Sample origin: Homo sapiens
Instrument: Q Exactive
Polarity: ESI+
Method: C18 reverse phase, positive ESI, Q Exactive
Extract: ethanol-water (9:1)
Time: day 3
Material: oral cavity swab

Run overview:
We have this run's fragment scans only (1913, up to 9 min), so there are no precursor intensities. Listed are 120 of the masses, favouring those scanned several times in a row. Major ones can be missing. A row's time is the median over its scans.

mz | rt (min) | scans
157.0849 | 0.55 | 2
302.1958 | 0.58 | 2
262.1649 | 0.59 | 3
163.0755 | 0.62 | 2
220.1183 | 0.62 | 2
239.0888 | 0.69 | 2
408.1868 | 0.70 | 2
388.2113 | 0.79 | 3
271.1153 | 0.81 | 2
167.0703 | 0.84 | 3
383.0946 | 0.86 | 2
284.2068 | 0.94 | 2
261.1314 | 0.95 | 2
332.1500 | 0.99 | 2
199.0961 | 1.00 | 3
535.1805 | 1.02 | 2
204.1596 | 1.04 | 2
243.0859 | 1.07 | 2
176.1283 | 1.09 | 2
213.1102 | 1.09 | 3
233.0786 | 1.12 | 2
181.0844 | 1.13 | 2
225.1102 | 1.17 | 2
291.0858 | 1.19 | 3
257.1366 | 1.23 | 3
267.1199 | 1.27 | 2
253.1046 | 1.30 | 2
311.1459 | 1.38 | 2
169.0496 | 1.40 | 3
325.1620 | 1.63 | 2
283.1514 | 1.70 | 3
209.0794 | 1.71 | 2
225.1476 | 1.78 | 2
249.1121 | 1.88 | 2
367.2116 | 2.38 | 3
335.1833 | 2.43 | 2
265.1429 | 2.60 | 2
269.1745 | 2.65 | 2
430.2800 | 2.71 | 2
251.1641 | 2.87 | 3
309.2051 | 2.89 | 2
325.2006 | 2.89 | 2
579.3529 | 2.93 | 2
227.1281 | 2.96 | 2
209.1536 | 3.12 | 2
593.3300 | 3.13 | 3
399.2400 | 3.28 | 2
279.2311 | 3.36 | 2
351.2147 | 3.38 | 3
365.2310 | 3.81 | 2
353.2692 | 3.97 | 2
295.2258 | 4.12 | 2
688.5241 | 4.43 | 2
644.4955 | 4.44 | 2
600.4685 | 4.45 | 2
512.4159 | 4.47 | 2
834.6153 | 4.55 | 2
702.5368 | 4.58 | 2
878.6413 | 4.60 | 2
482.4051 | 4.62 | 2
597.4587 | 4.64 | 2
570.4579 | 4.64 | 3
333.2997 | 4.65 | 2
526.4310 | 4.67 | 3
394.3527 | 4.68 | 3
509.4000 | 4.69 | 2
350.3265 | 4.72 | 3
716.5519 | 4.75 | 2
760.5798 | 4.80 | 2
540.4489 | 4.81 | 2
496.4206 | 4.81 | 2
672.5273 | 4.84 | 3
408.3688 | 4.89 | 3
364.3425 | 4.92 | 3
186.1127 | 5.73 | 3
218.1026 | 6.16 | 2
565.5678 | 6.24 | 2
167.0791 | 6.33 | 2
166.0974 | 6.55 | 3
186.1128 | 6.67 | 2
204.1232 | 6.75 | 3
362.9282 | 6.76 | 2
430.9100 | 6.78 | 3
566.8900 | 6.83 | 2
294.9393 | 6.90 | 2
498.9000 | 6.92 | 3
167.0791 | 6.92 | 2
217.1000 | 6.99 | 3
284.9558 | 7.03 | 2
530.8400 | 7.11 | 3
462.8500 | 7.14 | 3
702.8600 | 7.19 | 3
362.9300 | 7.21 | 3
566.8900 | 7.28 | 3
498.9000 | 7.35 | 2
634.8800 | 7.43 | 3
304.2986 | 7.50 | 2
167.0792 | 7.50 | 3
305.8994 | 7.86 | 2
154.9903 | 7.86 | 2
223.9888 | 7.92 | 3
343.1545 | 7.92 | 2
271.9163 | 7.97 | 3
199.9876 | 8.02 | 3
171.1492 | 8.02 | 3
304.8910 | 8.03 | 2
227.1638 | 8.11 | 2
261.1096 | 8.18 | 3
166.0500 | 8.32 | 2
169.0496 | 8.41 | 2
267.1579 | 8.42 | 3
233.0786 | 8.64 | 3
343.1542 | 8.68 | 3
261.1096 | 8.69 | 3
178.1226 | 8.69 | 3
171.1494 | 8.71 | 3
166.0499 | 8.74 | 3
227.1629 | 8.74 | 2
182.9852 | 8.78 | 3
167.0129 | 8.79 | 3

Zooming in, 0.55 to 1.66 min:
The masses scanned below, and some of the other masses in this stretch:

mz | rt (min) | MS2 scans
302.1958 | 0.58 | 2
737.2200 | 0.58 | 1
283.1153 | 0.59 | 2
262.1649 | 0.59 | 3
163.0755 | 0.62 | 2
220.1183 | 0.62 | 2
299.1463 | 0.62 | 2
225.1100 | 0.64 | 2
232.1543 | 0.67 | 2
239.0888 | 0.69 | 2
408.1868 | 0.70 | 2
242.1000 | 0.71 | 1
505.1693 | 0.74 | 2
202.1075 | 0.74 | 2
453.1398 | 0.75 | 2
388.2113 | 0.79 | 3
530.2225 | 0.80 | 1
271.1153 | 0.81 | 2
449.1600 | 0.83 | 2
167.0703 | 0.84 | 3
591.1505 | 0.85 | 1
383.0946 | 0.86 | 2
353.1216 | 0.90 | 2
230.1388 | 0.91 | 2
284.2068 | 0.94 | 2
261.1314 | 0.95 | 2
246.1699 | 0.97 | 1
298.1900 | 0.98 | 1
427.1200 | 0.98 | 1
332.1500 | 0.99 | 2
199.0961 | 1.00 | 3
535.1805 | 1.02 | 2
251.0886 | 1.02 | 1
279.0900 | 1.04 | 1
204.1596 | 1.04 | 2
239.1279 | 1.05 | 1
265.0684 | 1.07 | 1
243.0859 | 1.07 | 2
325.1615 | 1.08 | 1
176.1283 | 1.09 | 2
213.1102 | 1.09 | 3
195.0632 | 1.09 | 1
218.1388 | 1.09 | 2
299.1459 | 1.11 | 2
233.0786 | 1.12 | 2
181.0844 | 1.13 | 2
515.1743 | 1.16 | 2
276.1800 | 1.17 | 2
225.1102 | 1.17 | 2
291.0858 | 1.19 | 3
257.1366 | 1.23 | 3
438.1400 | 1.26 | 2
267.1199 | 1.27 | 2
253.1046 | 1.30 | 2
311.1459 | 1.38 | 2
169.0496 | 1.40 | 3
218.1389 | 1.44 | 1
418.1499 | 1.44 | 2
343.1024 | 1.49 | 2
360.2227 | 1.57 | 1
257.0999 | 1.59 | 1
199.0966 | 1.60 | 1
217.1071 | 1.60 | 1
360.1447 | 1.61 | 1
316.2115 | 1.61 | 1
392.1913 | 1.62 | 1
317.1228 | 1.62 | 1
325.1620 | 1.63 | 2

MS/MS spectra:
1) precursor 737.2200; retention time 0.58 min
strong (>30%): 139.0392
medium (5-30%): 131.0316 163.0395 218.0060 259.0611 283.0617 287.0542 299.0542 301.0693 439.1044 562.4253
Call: Ranked ion formulas (unconfirmed): C41H37O13+, score 0.09.

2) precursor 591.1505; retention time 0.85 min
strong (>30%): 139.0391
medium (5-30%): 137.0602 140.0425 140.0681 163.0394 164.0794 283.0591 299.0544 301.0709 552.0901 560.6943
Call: Tentative composition C31H27O12+.
Possible structures for C31H26O12 [M+H]+ (probability): CCOC(=O)c1cc(C2Oc3cc(O)cc(O)c3CC2O)cc2c1C(=O)C(=O)C=C2C1Oc2cc(O)cc(O)c2CC1O 0.11; not listed 0.89
Peaks: 301.0709: C16H13O6+; 299.0544: C16H11O6+; 283.0591: C16H11O5+; 163.0394: C9H7O3+; 139.0391: C7H7O3+; 137.0602: C8H9O2+

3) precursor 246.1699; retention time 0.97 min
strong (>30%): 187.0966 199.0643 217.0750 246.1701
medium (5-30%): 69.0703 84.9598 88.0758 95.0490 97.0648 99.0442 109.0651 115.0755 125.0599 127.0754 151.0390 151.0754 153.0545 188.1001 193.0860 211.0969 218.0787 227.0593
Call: Ion C12H24NO4+, likely [M]+ of C12H24NO4; structure open.
Possible structures for C12H24NO4 [M]+ (probability): 2-(6-carboxyhexanoyloxy)ethyl-trimethylazanium, C[N+](C)(C)CCOC(=O)CCCCCC(=O)O (in silico) 0.12; not listed 0.88
Peaks: 246.1701: precursor; 187.0966: C9H15O4+ loss of C3H9N; 151.0754: C9H11O2+; 127.0754: C7H11O2+; 125.0599: C7H9O2+; 115.0755: C6H11O2+; 109.0651: C7H9O+; 99.0442: C5H7O2+; 97.0648: C6H9O+; 95.0490: C6H7O+; 88.0758: C4H10NO+; 69.0703: C5H9+

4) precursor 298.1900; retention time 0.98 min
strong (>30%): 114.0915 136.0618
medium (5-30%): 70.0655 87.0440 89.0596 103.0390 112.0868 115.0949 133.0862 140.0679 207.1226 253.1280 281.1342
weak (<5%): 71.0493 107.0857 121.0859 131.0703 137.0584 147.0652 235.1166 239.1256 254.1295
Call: Fragments with one fitting formula: 89.0596 C4H9O2+, 87.0440 C4H7O2+, 70.0655 C4H8N+.

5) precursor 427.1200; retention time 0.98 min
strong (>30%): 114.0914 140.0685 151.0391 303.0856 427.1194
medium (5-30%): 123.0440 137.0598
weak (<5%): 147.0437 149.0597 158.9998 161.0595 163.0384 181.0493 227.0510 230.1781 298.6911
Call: Tentative composition C17H24NaO11+. This ion alone may not settle the call.
Peaks: 427.1194: precursor; 181.0493: C9H9O4+; 163.0384: C9H7O3+; 161.0595: C10H9O2+; 151.0391: C8H7O3+; 149.0597: C9H9O2+; 147.0437: C9H7O2+; 137.0598: C8H9O2+; 123.0440: C7H7O2+

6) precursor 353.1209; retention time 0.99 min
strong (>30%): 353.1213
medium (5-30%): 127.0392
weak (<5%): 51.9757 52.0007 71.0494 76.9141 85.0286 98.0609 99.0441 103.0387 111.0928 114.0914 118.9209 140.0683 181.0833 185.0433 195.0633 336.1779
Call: Ion C15H22NaO8+, likely [M+Na]+ of C15H22O8; structure open. A better scan would help confirm this.
Peaks: 353.1213: precursor; 195.0633: C8H12NaO4+; 185.0433: C6H10NaO5+; 181.0833: C8H14NaO3+; 127.0392: C6H7O3+; 103.0387: C4H7O3+; 99.0441: C5H7O2+; 85.0286: C4H5O2+; 71.0494: C4H7O+

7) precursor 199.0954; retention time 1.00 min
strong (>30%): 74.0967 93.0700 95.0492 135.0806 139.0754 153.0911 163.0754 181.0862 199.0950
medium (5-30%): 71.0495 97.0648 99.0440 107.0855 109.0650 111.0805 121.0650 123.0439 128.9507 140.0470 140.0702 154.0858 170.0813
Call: Losses from the precursor: H2O to 181.0862, CH2O2 to 153.0911, C2H4O2 to 139.0754, CH2O2 + H2O to 135.0806. Fragments with one fitting formula: 107.0855 C8H11+, 93.0700 C7H9+, 71.0495 C4H7O+.

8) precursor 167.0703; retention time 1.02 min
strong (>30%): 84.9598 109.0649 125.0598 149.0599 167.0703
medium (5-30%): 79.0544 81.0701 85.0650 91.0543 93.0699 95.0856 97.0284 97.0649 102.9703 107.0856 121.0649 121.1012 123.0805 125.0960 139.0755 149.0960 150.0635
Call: Ion C9H11O3+, likely [M+H]+ of C9H10O3; structure open.
Possible structures for C9H10O3 [M+H]+ (probability): 3-phenyllactic acid, O=C(O)C(O)Cc1ccccc1 0.06; 3-[5-(hydroxymethyl)furan-2-yl]-2-methylprop-2-enal, CC(C=O)=Cc1ccc(CO)o1 0.04; not listed 0.90
Peaks: 167.0703: precursor; 149.0599: C9H9O2+ loss of H2O; 139.0755: C8H11O2+ loss of CO; 125.0598: C7H9O2+ loss of C2H2O; 121.0649: C8H9O+ loss of CH2O2; 109.0649: C7H9O+ loss of C2H2O2; 97.0649: C6H9O+ loss of C3H2O2; 97.0284: C5H5O2+ loss of C4H6O; 95.0856: C7H11+ loss of C2O3; 93.0699: C7H9+ loss of C2H2O3; 91.0543: C7H7+ loss of C2H4O3; 85.0650: C5H9O+ loss of C4H2O2; 81.0701: C6H9+ loss of C3H2O3; 79.0544: C6H7+ loss of C3H4O3

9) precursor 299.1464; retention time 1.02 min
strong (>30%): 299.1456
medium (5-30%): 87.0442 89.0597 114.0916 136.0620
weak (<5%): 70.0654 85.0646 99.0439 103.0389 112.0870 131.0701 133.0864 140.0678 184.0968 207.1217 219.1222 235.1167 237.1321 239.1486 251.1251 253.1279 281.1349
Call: Losses from the precursor: H2O to 281.1349. Fragments with one fitting formula: 133.0864 C6H13O3+, 103.0389 C4H7O3+, 89.0597 C4H9O2+, 87.0442 C4H7O2+, 70.0654 C4H8N+. Often a marker: 133.0864 (polyethylene glycol unit), 89.0597 (polyethylene glycol unit); isomers are possible.

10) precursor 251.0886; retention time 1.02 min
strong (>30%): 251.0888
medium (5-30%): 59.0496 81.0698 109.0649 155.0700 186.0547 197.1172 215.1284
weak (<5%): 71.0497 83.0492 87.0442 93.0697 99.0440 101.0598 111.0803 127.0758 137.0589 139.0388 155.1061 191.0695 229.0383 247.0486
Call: Tentative composition C11H16NaO5+.
Peaks: 251.0888: precursor; 191.0695: C11H11O3+; 155.1061: C9H15O2+ loss of C2HNaO3; 155.0700: C8H11O3+ loss of C3H5NaO2; 139.0388: C7H7O3+; 137.0589: C8H9O2+; 127.0758: C7H11O2+; 111.0803: C7H11O+; 109.0649: C7H9O+; 101.0598: C5H9O2+; 99.0440: C5H7O2+; 93.0697: C7H9+; 87.0442: C4H7O2+; 83.0492: C5H7O+; 81.0698: C6H9+; 71.0497: C4H7O+; 59.0496: C3H7O+

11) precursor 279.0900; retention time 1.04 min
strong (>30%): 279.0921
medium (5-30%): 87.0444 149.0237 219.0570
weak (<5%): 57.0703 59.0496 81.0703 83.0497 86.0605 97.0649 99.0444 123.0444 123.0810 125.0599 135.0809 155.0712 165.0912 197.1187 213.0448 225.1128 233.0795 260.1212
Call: Fragments with one fitting formula: 155.0712 C8H11O3+, 135.0809 C9H11O+, 99.0444 C5H7O2+, 87.0444 C4H7O2+, 86.0605 C4H8NO+, 83.0497 C5H7O+, 81.0703 C6H9+, 59.0496 C3H7O+, 57.0703 C4H9+.

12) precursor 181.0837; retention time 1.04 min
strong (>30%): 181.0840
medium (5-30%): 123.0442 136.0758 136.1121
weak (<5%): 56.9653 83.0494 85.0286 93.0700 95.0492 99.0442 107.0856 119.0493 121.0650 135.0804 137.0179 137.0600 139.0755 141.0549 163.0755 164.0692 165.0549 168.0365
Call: Tentative composition C8H14NaO3+. A better scan would help confirm this.

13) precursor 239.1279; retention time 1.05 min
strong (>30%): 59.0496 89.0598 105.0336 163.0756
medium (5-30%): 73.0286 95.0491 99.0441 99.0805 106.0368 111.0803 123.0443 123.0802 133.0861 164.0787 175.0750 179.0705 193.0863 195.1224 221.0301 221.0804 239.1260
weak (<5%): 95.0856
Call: Ion C13H19O4+, likely [M+H]+ of C13H18O4; structure open.
Possible structures for C13H18O4 [M+H]+ (probability): 2-[2-(2-methoxyethoxy)ethoxy]-1-phenylethanone, COCCOCCOCC(=O)c1ccccc1 0.14; 1-(2-hydroxypropoxy)propan-2-yl benzoate, CC(O)COCC(C)OC(=O)c1ccccc1 0.09; not listed 0.77
Peaks: 239.1260: precursor; 193.0863: C11H13O3+ loss of C2H6O; 179.0705: C10H11O3+ loss of C3H8O; 175.0750: C11H11O2+; 163.0756: C10H11O2+ loss of C3H8O2; 133.0861: C6H13O3+; 123.0443: C7H7O2+; 111.0803: C7H11O+; 105.0336: C7H5O+; 99.0805: C6H11O+; 99.0441: C5H7O2+; 95.0491: C6H7O+; 89.0598: C4H9O2+; 73.0286: C3H5O2+; 59.0496: C3H7O+

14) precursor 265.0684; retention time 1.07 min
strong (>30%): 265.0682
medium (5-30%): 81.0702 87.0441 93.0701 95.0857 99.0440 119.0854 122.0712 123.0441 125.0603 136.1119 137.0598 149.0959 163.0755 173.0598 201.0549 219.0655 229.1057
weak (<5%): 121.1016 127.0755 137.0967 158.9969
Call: Fragments with one fitting formula: 137.0967 C9H13O+, 125.0603 C7H9O2+, 95.0857 C7H11+, 93.0701 C7H9+, 87.0441 C4H7O2+, 81.0702 C6H9+.

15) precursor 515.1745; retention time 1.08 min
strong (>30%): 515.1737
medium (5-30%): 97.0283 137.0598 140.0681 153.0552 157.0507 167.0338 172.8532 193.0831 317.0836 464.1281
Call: Tentative composition C21H32NaO13+. A better scan would help confirm this.
Peaks: 515.1737: precursor; 317.0836: C11H18NaO9+; 193.0831: C9H14NaO3+; 167.0338: C8H7O4+; 157.0507: C7H9O4+; 153.0552: C8H9O3+; 137.0598: C8H9O2+; 97.0283: C5H5O2+

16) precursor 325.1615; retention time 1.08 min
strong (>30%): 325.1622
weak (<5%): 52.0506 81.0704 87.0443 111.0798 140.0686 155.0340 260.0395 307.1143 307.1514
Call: Tentative composition C15H26NaO6+. A better scan would help confirm this.
Peaks: 325.1622: precursor; 307.1514: C15H24NaO5+ loss of H2O; 155.0340: C7H7O4+; 111.0798: C7H11O+; 87.0443: C4H7O2+; 81.0704: C6H9+

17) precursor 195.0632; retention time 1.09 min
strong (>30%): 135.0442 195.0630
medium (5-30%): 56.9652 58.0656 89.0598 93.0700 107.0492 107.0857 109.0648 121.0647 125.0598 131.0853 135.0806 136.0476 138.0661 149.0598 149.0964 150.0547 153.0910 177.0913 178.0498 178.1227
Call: Tentative composition C8H12NaO4+. A better scan would help confirm this.
Peaks: 195.0630: precursor; 135.0442: C8H7O2+; 125.0598: C7H9O2+ loss of CH3NaO2; 121.0647: C8H9O+; 109.0648: C7H9O+ loss of CH3NaO3; 107.0492: C7H7O+; 93.0700: C7H9+; 89.0598: C4H9O2+

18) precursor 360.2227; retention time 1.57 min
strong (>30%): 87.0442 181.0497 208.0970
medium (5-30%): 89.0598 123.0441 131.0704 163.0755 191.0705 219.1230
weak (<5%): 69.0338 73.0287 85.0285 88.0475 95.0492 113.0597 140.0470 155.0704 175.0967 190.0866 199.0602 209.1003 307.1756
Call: Tentative composition C14H34NO9+.
Peaks: 191.0705: C11H11O3+; 190.0866: C11H12NO2+; 181.0497: C9H9O4+; 175.0967: C8H15O4+; 163.0755: C10H11O2+; 155.0704: C8H11O3+; 131.0704: C6H11O3+; 123.0441: C7H7O2+; 113.0597: C6H9O2+; 89.0598: C4H9O2+; 87.0442: C4H7O2+

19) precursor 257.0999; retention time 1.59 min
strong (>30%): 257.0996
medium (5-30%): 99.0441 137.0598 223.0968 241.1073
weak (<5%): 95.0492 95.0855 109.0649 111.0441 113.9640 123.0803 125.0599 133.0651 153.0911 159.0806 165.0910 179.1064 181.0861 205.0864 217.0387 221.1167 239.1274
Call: Fragments with one fitting formula: 95.0855 C7H11+.

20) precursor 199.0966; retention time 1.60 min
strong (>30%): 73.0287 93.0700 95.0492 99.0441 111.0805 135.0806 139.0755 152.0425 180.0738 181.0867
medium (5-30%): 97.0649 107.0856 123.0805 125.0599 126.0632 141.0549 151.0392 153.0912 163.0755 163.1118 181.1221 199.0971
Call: Ion C10H15O4+, likely [M+H]+ of C10H14O4; structure open.
Peaks: 199.0971: precursor; 181.0867: C10H13O3+ loss of H2O; 163.0755: C10H11O2+ loss of 2 H2O; 153.0912: C9H13O2+ loss of CH2O2; 151.0392: C8H7O3+; 141.0549: C7H9O3+ loss of C3H6O; 139.0755: C8H11O2+ loss of C2H4O2; 135.0806: C9H11O+ loss of CH2O2 + H2O; 125.0599: C7H9O2+ loss of C3H6O2; 111.0805: C7H11O+ loss of C3H4O3; 107.0856: C8H11+ loss of C2H4O4; 99.0441: C5H7O2+; 97.0649: C6H9O+; 95.0492: C6H7O+; 93.0700: C7H9+; 73.0287: C3H5O2+

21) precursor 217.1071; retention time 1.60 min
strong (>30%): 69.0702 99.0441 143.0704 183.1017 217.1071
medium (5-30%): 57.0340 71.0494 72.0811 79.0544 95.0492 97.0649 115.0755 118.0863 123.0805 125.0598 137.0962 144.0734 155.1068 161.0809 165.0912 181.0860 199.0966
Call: Ion C10H17O5+, likely [M+H]+ of C10H16O5; structure open.
Peaks: 217.1071: precursor; 199.0966: C10H15O4+ loss of H2O; 181.0860: C10H13O3+ loss of 2 H2O; 161.0809: C7H13O4+ loss of C3H4O; 155.1068: C9H15O2+ loss of CH2O3; 143.0704: C7H11O3+ loss of C3H6O2; 137.0962: C9H13O+ loss of CH4O4; 125.0598: C7H9O2+ loss of C3H8O3; 115.0755: C6H11O2+; 99.0441: C5H7O2+; 97.0649: C6H9O+; 95.0492: C6H7O+; 79.0544: C6H7+; 71.0494: C4H7O+; 69.0702: C5H9+; 57.0340: C3H5O+

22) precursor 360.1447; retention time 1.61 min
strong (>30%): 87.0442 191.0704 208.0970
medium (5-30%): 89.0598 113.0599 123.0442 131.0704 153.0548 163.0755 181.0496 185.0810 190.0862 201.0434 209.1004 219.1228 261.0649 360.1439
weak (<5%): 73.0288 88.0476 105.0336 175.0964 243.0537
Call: Ion C19H22NO6+, likely [M+H]+ of C19H21NO6; structure open.
Possible structures for C19H21NO6 [M+H]+ (probability): Oc1ccc(C2Oc3cc(O)c(C4CCCN4)c(O)c3CC2O)cc1O (in silico) 0.11; Oc1ccc(C2Oc3c(c(O)cc(O)c3C3CCCN3)CC2O)cc1O (in silico) 0.05; not listed 0.84
Peaks: 360.1439: precursor; 208.0970: C11H14NO3+; 191.0704: C11H11O3+; 190.0862: C11H12NO2+; 185.0810: C9H13O4+; 181.0496: C9H9O4+; 175.0964: C8H15O4+; 163.0755: C10H11O2+; 153.0548: C8H9O3+; 131.0704: C6H11O3+; 123.0442: C7H7O2+; 113.0599: C6H9O2+; 105.0336: C7H5O+; 89.0598: C4H9O2+; 87.0442: C4H7O2+; 73.0288: C3H5O2+

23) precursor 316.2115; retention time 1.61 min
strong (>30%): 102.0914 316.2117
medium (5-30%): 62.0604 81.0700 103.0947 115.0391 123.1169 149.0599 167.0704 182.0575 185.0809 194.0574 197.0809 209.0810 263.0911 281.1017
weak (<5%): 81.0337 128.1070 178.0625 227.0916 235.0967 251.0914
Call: Ion C16H30NO5+, likely [M+H]+ of C16H29NO5; structure open. A better scan would help confirm this.
Possible structures for C16H29NO5 [M+H]+ (probability): COC(=O)CCC(=O)OCCN1C(C)(C)CC(O)CC1(C)C 0.40; C=C(CC(=O)OC)OOCCN1C(C)(C)CC(O)CC1(C)C 0.04; not listed 0.56
Peaks: 316.2117: precursor; 185.0809: C9H13O4+; 167.0704: C9H11O3+; 149.0599: C9H9O2+; 123.1169: C9H15+; 115.0391: C5H7O3+; 102.0914: C5H12NO+; 81.0700: C6H9+; 62.0604: C2H8NO+

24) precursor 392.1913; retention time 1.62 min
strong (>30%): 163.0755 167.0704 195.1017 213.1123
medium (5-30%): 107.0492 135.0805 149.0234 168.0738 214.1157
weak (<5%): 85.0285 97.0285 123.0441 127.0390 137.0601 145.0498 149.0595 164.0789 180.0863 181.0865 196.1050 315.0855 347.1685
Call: [M+NH4]+ of C17H26O9; a weak lead is Dihydrosyringin, COc1cc(CCCO)cc(OC)c1OC1OC(CO)C(O)C(O)C1O or something close to it. Class: Organooxygen compounds.
Peaks: 213.1123: C11H17O4+; 195.1017: C11H15O3+; 167.0704: C9H11O3+; 163.0755: C10H11O2+; 149.0234: C8H5O3+; 135.0805: C9H11O+; 107.0492: C7H7O+; 85.0285: C4H5O2+

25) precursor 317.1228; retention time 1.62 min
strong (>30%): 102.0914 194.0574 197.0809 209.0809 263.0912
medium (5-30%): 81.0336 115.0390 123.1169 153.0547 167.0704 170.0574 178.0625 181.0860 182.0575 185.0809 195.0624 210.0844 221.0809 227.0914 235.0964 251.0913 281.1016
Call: Ion C14H21O8+, likely [M+H]+ of C14H20O8; structure open.
Peaks: 281.1016: C14H17O6+ loss of 2 H2O; 263.0912: C14H15O5+ loss of 3 H2O; 251.0913: C13H15O5+; 235.0964: C13H15O4+; 227.0914: C11H15O5+ loss of C3H6O3; 221.0809: C12H13O4+; 209.0809: C11H13O4+; 197.0809: C10H13O4+; 194.0574: C10H10O4+•; 185.0809: C9H13O4+; 182.0575: C9H10O4+•; 181.0860: C10H13O3+; 178.0625: C10H10O3+•; 170.0574: C8H10O4+•; 167.0704: C9H11O3+; 153.0547: C8H9O3+; 123.1169: C9H15+; 115.0390: C5H7O3+; 81.0336: C5H5O+

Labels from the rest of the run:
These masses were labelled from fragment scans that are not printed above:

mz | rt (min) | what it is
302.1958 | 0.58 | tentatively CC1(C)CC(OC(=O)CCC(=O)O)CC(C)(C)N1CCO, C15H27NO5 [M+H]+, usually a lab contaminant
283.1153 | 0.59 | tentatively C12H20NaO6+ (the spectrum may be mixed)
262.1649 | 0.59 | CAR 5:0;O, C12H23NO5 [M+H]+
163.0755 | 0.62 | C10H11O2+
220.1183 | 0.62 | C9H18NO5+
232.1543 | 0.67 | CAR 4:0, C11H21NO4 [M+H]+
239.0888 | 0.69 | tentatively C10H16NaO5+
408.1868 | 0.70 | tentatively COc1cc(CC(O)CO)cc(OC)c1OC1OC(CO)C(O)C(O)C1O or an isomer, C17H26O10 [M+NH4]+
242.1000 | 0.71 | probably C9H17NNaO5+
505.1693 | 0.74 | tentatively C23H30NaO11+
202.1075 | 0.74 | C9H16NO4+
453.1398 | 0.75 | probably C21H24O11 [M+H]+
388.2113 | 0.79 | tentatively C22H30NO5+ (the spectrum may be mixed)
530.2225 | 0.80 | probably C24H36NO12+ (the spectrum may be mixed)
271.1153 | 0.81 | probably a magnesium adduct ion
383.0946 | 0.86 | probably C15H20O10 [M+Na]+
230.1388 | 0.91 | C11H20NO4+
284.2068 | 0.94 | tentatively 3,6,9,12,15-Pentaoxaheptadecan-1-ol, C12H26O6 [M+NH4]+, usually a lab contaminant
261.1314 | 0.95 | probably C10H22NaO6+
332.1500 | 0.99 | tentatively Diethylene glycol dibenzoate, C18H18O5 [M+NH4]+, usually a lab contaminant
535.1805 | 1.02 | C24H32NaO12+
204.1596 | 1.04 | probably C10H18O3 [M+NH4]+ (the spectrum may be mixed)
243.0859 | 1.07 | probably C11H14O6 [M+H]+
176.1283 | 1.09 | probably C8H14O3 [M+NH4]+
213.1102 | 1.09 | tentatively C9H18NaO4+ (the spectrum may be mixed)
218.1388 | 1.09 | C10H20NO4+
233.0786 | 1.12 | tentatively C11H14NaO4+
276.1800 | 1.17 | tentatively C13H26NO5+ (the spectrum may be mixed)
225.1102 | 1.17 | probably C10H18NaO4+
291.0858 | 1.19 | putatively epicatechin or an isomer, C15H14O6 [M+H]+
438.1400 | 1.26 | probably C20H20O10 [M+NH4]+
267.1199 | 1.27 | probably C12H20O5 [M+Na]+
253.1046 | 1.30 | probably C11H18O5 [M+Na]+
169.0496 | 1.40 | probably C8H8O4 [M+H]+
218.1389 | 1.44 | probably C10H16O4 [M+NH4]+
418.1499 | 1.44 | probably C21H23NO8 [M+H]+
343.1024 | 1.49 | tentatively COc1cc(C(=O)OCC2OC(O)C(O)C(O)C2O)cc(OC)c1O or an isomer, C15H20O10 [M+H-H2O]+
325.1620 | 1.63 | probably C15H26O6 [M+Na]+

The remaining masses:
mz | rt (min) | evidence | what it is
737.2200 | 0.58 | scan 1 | unknown
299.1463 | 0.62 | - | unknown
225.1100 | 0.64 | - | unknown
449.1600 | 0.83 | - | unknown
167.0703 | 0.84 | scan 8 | probably C9H10O3 [M+H]+
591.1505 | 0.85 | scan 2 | tentatively C31H27O12+
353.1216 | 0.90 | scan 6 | probably C15H22O8 [M+Na]+
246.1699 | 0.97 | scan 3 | probably C12H24NO4 [M]+
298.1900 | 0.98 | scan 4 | unknown
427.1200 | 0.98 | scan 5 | tentatively C17H24NaO11+
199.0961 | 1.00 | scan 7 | unknown
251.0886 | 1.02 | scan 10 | tentatively C11H16NaO5+
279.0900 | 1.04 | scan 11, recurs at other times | unknown (perhaps background, or a peak's tail)
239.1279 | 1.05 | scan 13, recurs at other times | probably C13H18O4 [M+H]+ (perhaps background, or a peak's tail)
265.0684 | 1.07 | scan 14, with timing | probably [M+Na]+ of the molecule that gives 243.0859 (C11H14O6)
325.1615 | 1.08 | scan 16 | tentatively C15H26NaO6+
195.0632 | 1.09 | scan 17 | tentatively C8H12NaO4+
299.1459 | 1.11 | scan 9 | unknown
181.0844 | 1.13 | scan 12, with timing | probably [M+Na]+ of the molecule that gives 176.1283 (C8H14O3)
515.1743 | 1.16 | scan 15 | tentatively C21H32NaO13+
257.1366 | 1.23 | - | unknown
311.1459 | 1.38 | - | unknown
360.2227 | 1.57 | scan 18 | tentatively C14H34NO9+
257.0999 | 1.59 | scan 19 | unknown
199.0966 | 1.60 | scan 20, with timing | probably [M+H-H2O]+ of the molecule that gives 217.1071 (C10H16O5)
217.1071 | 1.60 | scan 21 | probably C10H16O5 [M+H]+
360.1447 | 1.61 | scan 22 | probably C19H21NO6 [M+H]+
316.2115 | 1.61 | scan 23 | probably C16H29NO5 [M+H]+
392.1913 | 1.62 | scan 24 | tentatively Dihydrosyringin or an isomer, C17H26O9 [M+NH4]+
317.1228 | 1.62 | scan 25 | probably C14H20O8 [M+H]+

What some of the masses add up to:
- At 1.07 min, 2 masses probably come from one molecule, C11H14O6: 243.0859 [M+H]+ and 265.0684 [M+Na]+.
- At 1.09 min, 2 masses probably come from one molecule, C8H14O3: 176.1283 [M+NH4]+ and 181.0844 [M+Na]+.
- At 1.60 min, 2 masses probably come from one molecule, C10H16O5: 217.1071 [M+H]+ and 199.0966 [M+H-H2O]+.